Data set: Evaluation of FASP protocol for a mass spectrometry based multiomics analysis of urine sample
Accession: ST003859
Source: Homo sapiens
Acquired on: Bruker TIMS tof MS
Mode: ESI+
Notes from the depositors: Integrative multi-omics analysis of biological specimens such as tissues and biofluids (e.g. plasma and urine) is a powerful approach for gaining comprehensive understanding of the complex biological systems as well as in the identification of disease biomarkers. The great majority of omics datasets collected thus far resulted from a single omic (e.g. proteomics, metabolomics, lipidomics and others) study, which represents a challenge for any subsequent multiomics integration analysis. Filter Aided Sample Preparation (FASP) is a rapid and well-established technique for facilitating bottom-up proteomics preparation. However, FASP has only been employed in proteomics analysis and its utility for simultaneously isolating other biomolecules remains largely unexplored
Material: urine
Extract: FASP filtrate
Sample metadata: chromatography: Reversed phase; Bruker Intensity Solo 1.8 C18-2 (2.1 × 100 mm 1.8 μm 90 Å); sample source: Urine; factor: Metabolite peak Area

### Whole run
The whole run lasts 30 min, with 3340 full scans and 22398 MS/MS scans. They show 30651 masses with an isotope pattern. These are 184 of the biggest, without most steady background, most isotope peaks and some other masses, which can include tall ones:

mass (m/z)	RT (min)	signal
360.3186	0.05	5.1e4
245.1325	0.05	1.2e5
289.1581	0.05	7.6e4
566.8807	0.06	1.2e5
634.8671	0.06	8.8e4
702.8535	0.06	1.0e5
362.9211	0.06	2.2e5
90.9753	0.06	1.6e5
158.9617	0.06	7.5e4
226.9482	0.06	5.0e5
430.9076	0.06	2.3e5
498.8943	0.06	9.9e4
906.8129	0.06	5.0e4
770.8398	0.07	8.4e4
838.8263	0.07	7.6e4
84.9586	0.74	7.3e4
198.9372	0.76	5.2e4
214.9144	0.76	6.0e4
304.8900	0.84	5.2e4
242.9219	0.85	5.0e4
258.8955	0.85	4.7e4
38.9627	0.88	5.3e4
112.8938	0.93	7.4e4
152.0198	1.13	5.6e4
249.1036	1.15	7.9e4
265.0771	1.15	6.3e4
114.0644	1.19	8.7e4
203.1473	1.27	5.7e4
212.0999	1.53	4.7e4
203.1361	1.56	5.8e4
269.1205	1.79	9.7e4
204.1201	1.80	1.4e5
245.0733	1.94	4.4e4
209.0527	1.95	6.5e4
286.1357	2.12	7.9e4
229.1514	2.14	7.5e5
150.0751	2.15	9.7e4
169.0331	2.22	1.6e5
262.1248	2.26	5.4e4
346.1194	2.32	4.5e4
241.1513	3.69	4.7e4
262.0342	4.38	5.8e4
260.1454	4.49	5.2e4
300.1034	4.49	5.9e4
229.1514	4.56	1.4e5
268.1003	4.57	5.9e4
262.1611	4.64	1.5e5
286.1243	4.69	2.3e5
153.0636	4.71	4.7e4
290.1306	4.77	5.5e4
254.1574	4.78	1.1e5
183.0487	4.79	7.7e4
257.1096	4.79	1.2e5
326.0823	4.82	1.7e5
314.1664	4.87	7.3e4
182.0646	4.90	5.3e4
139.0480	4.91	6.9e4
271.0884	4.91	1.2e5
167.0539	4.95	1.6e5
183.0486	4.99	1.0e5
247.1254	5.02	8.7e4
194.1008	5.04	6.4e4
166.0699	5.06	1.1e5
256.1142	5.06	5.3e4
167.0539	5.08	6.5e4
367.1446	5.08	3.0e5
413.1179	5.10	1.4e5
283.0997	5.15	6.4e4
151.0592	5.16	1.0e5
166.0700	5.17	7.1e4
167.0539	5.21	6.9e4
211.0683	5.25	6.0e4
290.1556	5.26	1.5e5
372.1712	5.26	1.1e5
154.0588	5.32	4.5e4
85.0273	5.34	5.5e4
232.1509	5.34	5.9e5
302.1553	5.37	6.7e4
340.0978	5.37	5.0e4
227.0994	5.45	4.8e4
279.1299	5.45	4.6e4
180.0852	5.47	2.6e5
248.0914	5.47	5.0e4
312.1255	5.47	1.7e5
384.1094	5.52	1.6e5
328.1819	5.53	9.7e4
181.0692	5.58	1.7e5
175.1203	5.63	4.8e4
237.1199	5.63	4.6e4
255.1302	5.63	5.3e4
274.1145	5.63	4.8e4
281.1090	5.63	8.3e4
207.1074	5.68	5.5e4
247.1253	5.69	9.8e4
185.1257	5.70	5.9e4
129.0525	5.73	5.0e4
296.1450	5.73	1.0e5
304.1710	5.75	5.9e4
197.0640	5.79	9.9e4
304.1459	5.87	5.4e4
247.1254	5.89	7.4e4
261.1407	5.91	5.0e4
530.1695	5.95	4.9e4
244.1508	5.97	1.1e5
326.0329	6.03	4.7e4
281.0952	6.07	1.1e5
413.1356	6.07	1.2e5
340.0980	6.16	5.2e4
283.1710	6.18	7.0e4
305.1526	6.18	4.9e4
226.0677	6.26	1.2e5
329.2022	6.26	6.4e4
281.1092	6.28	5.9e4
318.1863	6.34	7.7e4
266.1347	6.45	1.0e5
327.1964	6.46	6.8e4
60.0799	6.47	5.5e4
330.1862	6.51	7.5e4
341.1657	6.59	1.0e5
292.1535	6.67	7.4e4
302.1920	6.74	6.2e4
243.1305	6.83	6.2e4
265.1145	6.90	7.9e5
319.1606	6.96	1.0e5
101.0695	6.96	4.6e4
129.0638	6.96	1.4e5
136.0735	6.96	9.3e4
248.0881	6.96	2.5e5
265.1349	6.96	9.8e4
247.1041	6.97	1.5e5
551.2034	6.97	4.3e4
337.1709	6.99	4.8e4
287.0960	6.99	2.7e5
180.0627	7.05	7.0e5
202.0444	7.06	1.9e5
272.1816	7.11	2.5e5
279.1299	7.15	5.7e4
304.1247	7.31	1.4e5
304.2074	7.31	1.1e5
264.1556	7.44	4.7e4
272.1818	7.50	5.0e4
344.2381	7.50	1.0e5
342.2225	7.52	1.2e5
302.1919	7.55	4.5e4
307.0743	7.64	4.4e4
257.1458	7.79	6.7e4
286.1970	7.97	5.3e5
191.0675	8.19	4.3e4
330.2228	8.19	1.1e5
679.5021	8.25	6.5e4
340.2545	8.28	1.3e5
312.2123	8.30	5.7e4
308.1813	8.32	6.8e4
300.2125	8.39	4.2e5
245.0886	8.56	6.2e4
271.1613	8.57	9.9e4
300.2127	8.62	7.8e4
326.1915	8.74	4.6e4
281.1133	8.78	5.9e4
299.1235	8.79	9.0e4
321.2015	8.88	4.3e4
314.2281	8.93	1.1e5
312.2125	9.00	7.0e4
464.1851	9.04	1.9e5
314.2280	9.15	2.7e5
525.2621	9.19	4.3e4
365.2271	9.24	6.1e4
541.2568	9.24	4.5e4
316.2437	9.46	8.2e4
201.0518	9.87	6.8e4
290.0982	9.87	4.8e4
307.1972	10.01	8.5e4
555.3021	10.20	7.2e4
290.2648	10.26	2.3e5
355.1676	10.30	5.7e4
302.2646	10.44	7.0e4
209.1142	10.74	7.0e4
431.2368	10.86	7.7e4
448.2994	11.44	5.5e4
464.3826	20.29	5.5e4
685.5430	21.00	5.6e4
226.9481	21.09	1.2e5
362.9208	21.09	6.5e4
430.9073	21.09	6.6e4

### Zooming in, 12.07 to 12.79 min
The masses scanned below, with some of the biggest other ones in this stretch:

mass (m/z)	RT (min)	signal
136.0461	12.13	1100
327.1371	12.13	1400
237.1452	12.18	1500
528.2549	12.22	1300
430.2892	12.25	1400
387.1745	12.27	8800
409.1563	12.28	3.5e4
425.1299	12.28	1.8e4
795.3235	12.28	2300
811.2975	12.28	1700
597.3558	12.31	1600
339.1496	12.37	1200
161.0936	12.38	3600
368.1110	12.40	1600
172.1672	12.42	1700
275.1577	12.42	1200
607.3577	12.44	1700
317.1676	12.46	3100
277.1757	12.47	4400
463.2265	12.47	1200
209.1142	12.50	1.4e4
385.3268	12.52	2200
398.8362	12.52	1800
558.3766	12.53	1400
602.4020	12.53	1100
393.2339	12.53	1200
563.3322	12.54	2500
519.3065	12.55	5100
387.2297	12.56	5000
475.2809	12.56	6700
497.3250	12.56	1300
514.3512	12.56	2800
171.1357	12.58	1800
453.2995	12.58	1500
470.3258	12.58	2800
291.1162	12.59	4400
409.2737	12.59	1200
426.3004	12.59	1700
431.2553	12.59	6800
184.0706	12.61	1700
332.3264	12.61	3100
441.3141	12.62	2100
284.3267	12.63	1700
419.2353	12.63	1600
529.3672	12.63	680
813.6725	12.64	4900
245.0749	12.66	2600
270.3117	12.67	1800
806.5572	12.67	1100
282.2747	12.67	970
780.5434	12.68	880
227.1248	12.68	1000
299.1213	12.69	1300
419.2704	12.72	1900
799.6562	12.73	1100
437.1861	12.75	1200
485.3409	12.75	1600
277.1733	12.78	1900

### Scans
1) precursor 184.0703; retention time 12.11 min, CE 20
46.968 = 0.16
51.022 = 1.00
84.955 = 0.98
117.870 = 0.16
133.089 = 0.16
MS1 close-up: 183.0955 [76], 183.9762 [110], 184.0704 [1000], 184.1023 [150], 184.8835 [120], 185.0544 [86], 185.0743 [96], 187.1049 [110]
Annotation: Tentative composition C5H15NO4P+. Possibly formed in the source. Some main peaks are unassigned, so the spectrum may be mixed.

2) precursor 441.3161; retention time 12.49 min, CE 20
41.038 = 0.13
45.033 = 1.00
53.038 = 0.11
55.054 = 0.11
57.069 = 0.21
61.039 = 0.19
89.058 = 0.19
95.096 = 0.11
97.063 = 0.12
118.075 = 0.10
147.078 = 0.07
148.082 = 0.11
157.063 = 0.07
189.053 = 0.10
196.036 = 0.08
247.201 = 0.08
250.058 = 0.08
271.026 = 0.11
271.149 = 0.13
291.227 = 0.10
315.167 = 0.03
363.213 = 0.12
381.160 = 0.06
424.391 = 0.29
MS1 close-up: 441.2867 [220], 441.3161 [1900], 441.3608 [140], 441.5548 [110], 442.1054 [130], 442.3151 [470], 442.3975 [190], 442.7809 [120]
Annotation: Low-mass fragments fit 89.058 C4H9O2+, 57.069 C4H9+, 55.054 C4H7+, 45.033 C2H5O+, 41.038 C3H5+. Possible markers: 89.058 (polyethylene glycol unit). No formula scored well. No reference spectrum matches.

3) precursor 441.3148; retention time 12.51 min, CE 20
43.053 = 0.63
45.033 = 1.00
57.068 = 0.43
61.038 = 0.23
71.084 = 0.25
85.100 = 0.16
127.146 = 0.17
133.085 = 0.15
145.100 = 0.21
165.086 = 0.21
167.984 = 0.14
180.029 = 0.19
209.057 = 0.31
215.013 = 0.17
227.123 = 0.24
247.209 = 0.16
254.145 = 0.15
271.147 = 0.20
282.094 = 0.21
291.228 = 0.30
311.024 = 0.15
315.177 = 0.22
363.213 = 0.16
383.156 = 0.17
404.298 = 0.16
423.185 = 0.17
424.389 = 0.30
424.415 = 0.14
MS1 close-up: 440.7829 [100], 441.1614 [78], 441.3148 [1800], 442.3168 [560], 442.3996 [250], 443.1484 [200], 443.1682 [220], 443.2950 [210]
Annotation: Low-mass fragments fit 127.146 C9H19+, 85.100 C6H13+, 71.084 C5H11+, 57.068 C4H9+, 45.033 C2H5O+, 43.053 C3H7+. No formula scored well. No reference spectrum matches.

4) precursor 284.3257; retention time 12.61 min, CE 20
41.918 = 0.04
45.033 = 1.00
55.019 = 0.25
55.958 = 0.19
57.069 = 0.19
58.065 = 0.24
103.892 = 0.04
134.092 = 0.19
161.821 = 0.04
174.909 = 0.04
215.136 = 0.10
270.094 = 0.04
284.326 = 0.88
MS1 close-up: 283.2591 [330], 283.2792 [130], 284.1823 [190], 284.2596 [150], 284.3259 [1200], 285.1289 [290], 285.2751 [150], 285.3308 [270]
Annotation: Low-mass fragments fit 58.065 C3H8N+, 57.069 C4H9+, 55.019 C3H3O+, 45.033 C2H5O+. No formula scored well. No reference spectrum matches.

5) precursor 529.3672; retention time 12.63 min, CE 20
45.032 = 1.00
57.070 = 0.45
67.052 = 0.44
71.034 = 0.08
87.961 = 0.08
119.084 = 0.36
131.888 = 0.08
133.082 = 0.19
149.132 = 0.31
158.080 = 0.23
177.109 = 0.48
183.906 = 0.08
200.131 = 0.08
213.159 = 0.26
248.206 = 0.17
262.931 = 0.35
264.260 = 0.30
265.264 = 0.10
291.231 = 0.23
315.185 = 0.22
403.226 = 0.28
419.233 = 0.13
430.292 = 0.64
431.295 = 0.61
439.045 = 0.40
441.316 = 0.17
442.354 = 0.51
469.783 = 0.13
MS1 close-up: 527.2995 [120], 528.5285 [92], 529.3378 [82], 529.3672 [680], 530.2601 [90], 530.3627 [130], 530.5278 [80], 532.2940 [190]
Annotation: Low-mass fragments fit 57.070 C4H9+, 45.032 C2H5O+. No formula scored well. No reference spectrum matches.

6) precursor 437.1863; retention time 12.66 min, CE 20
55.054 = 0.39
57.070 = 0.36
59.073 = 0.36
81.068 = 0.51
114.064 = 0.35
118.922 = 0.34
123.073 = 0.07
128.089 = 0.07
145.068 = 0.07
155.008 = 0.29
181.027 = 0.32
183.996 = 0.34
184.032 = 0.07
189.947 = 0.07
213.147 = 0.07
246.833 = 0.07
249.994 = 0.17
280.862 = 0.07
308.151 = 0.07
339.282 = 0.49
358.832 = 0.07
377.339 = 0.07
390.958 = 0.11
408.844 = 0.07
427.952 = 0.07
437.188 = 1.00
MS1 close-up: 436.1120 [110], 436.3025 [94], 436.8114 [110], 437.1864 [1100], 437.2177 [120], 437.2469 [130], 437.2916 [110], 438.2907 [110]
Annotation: Low-mass fragments fit 57.070 C4H9+, 55.054 C4H7+. No formula scored well. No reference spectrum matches.

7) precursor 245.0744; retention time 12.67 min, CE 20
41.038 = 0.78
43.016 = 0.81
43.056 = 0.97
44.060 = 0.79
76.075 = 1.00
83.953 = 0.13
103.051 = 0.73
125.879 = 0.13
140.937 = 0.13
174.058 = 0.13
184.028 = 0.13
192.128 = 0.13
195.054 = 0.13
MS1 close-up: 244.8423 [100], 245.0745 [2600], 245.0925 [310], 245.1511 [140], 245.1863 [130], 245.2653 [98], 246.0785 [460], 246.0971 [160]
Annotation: Low-mass fragments fit 76.075 C3H10NO+, 43.056 C3H7+, 43.016 C2H3O+, 41.038 C3H5+. Tentative formulas, best first: C9H13N2O6+, score 0.45; C10H11F2N2O3+, score 0.22. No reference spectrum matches.

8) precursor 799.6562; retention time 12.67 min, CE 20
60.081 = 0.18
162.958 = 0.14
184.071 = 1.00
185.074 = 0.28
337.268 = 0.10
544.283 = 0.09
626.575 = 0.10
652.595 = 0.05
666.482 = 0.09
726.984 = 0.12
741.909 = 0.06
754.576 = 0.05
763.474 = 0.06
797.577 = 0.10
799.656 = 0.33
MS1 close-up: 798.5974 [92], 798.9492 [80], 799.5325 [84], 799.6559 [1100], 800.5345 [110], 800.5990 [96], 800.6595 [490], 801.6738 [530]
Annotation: Tentative composition C46H92N2O6P+. This scan alone may not settle the call.
Peaks: 799.656 precursor; 184.071 C5H15NO4P+; 60.081 C3H10N+

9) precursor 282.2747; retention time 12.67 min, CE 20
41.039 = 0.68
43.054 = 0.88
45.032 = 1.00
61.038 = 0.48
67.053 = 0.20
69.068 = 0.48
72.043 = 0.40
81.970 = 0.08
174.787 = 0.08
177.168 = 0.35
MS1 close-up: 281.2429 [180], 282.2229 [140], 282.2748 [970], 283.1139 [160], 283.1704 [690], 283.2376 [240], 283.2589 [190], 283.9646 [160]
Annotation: Low-mass fragments fit 72.043 C3H6NO+, 69.068 C5H9+, 45.032 C2H5O+, 43.054 C3H7+, 41.039 C3H5+. Tentative formulas, best first: C18H36NO+, score 0.36. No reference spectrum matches.

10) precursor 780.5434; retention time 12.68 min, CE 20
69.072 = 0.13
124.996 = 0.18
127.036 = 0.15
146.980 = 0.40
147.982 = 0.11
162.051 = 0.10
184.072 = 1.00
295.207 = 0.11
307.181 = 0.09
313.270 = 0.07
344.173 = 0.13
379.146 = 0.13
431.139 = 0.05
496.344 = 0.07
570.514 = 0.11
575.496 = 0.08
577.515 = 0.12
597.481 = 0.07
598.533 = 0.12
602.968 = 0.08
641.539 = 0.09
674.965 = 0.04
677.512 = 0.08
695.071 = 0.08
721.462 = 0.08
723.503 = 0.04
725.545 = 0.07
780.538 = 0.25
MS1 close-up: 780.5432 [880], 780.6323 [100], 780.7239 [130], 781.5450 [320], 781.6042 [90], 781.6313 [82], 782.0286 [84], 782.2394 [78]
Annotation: Composition C42H80NNaO8P+; not identified further. Likely class: Glycerophospholipids. Another ion of the same compound would help confirm this.
Peaks: 313.270 C19H37O3+; 162.051 C7H9NNaO2+; 146.980 C2H5NaO4P+; 127.036 C4H8NaO3+

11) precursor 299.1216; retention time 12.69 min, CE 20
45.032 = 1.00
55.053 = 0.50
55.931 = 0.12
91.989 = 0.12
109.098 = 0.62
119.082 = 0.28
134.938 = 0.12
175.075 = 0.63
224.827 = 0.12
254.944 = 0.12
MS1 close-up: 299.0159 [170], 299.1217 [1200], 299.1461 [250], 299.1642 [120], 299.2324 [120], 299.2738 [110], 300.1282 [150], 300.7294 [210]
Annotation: Low-mass fragments fit 55.053 C4H7+, 45.032 C2H5O+. Tentative formulas, best first: C16H20NaO4+, score 0.17. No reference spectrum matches.

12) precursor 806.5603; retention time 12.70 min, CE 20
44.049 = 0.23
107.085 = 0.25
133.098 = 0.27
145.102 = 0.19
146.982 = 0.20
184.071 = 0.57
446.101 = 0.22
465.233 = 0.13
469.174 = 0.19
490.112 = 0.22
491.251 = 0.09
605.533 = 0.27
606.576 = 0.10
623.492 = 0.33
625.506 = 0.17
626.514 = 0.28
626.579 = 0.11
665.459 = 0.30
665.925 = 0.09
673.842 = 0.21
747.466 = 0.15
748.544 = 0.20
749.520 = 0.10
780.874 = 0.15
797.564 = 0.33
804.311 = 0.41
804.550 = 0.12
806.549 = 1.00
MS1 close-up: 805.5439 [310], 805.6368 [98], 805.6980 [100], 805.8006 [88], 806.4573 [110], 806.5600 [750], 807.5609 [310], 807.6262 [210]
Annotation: Tentative composition C46H81NO8P+. This scan alone may not settle the call.

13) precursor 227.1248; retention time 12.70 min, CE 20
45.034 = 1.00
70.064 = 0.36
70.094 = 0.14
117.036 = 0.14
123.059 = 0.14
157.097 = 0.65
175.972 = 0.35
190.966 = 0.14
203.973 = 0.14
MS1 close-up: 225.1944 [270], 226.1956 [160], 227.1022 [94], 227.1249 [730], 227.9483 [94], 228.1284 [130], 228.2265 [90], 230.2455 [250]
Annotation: Low-mass fragments fit 70.064 C4H8N+, 45.034 C2H5O+. Possible markers: 70.064 (proline immonium). No formula scored well. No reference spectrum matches.

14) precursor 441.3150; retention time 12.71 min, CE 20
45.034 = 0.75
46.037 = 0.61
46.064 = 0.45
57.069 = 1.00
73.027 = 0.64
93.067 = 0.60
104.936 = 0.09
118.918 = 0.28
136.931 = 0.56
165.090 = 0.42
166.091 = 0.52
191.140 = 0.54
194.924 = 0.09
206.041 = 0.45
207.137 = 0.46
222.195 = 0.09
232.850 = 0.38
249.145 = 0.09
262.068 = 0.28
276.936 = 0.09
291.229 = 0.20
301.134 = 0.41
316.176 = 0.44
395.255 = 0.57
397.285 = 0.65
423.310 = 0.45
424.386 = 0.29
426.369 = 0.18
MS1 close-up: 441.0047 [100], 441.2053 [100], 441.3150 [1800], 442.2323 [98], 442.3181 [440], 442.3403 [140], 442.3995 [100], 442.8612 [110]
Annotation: Low-mass fragments fit 73.027 C3H5O2+, 57.069 C4H9+, 46.064 C2H8N+, 45.034 C2H5O+. No formula scored well. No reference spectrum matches.

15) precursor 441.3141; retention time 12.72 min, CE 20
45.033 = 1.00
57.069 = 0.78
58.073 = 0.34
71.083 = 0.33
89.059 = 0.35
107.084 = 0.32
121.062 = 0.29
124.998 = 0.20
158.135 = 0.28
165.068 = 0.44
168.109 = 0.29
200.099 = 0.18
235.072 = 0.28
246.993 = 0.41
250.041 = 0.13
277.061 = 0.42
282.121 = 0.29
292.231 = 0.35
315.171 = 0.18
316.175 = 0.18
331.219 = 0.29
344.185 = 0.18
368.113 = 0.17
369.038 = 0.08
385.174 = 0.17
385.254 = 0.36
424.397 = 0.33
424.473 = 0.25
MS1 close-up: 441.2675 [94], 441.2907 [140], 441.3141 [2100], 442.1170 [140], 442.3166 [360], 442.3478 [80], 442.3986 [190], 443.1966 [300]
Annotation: Precursor loses C4H8 to 385.254. Low-mass fragments fit 89.059 C4H9O2+, 71.083 C5H11+, 57.069 C4H9+, 45.033 C2H5O+. Possible markers: 89.059 (polyethylene glycol unit). No formula scored well. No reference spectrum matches.

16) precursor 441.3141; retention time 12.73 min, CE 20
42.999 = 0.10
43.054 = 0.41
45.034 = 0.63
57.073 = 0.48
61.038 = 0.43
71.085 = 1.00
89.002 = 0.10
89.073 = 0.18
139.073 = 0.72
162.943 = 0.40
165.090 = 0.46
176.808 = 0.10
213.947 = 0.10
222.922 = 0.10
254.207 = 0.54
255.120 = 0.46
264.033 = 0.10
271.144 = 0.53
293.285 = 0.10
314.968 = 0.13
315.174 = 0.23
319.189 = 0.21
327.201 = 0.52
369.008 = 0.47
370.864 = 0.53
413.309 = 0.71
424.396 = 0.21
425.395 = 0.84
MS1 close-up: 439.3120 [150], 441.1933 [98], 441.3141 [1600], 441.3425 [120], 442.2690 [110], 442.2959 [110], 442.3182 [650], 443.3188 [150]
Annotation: Low-mass fragments fit 71.085 C5H11+, 45.034 C2H5O+, 43.054 C3H7+. No formula scored well. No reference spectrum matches.

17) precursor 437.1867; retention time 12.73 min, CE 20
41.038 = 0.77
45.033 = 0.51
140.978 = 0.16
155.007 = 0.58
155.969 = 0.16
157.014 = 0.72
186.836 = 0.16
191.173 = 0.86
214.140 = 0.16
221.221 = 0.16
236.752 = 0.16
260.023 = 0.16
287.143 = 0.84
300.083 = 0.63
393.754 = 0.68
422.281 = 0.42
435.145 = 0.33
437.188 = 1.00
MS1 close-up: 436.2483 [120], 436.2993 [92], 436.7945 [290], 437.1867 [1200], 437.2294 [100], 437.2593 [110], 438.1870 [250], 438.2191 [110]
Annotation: Low-mass fragments fit 45.033 C2H5O+, 41.038 C3H5+. No formula scored well. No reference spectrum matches.

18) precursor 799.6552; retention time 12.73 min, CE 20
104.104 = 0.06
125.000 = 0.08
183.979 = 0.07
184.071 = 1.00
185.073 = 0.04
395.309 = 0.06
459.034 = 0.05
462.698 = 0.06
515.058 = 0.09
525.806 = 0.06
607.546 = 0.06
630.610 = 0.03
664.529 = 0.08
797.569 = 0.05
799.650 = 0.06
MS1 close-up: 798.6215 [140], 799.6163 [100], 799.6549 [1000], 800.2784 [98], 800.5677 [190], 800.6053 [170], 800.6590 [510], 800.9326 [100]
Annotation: Probably SM 41:2;O2, C46H91N2O6P, as [M+H]+. This scan alone may not settle the call.
Peaks: 184.071 C5H15NO4P+; 125.000 C2H6O4P+

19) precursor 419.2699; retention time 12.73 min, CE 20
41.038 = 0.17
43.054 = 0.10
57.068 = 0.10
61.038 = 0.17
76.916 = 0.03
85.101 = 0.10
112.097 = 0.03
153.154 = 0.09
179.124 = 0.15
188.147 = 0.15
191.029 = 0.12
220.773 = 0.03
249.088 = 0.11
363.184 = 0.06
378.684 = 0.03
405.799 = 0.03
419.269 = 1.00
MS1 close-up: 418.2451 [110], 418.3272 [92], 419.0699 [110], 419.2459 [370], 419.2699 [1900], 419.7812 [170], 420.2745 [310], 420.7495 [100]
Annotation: Low-mass fragments fit 85.101 C6H13+, 57.068 C4H9+, 43.054 C3H7+, 41.038 C3H5+. No formula scored well. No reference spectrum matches.

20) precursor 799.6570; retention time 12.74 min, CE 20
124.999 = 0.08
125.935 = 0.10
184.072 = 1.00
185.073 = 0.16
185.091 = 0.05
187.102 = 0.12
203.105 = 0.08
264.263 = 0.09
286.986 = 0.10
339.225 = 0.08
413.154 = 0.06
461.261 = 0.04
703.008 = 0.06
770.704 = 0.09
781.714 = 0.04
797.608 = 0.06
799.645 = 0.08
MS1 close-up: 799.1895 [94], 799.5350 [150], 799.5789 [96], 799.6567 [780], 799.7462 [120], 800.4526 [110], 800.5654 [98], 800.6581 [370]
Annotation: Probably SM 41:2;O2, C46H91N2O6P, as [M+H]+. The spectrum may be mixed.
Peaks: 203.105 C13H15O2+; 184.072 C5H15NO4P+

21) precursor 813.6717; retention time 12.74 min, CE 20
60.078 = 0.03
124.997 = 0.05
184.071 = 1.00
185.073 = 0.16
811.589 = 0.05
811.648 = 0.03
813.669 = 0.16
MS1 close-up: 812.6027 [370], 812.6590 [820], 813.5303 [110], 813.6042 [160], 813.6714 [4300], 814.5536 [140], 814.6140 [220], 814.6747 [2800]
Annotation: Probably SM 42:2;O2, C47H93N2O6P, as [M+H]+.
Peaks: 184.071 C5H15NO4P+

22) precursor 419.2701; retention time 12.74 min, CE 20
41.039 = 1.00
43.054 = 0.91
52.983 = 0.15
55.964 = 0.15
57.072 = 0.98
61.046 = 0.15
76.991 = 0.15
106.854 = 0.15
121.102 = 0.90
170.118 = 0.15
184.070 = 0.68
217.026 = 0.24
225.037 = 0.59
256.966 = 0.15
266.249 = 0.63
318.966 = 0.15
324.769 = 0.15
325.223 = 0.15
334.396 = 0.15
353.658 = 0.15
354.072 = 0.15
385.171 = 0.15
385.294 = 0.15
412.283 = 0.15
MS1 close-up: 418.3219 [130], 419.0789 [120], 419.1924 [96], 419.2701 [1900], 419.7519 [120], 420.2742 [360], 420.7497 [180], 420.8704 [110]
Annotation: Low-mass fragments fit 121.102 C9H13+, 43.054 C3H7+, 41.039 C3H5+. No formula scored well. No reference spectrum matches.

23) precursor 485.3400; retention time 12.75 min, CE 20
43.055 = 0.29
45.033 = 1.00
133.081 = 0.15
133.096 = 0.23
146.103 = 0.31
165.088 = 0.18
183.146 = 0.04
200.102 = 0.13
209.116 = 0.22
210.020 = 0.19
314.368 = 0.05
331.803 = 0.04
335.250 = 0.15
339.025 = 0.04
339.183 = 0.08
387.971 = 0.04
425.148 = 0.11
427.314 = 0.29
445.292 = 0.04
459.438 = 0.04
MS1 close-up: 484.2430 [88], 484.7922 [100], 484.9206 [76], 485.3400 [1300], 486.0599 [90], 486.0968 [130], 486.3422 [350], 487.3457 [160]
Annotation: Low-mass fragments fit 45.033 C2H5O+, 43.055 C3H7+. No formula scored well. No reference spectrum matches.

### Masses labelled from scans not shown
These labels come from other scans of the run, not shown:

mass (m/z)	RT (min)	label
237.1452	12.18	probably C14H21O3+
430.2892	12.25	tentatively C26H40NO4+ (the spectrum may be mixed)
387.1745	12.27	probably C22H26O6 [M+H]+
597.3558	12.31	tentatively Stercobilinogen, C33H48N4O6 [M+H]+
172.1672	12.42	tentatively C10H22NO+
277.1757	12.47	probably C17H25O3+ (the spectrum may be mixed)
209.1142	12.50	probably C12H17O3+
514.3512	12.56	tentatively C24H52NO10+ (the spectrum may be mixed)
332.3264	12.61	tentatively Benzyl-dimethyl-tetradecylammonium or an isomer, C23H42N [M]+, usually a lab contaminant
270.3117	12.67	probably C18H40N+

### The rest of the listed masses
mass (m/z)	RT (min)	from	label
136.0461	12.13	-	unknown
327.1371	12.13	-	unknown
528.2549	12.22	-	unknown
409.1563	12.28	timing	probably [M+Na]+ of the molecule that gives 387.1745 (C22H26O6)
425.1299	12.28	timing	probably [M+K]+ of the molecule that gives 387.1745 (C22H26O6)
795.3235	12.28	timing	probably [2M+Na]+ of the molecule that gives 387.1745 (C22H26O6)
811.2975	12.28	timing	probably [2M+K]+ of the molecule that gives 387.1745 (C22H26O6)
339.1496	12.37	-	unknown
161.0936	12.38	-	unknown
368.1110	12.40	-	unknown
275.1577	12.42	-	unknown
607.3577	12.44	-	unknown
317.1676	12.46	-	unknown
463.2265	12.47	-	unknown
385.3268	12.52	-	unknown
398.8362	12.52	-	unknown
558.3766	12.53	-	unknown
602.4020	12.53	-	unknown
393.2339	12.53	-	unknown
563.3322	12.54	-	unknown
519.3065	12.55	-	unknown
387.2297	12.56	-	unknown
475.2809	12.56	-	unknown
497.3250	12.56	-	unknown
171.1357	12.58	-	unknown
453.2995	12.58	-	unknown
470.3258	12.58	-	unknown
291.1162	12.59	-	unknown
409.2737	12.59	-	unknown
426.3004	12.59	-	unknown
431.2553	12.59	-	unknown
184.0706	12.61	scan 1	tentatively C5H15NO4P+ (the spectrum may be mixed)
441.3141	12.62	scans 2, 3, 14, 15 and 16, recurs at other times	unknown (perhaps background, or a peak's tail)
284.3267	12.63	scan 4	unknown
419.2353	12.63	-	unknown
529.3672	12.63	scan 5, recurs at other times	unknown (perhaps background, or a peak's tail)
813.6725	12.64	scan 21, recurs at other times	likely SM 42:2;O2, C47H93N2O6P [M+H]+ (perhaps background, or a peak's tail)
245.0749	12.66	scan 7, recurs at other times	unknown (perhaps background, or a peak's tail)
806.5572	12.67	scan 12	tentatively C46H81NO8P+
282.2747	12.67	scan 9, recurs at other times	unknown (perhaps background, or a peak's tail)
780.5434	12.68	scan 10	probably C42H80NNaO8P+
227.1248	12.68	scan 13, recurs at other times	unknown (perhaps background, or a peak's tail)
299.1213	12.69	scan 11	unknown
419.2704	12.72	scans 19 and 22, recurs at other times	unknown (perhaps background, or a peak's tail)
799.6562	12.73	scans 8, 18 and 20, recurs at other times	likely SM 41:2;O2, C46H91N2O6P [M+H]+ (perhaps background, or a peak's tail)
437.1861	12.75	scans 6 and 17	unknown
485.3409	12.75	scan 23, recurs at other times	unknown (perhaps background, or a peak's tail)
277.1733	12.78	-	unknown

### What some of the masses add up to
- At 12.27 min, 5 masses probably come from one molecule, C22H26O6: 387.1745 [M+H]+, 409.1563 [M+Na]+, 425.1299 [M+K]+, 795.3235 [2M+Na]+ and 811.2975 [2M+K]+.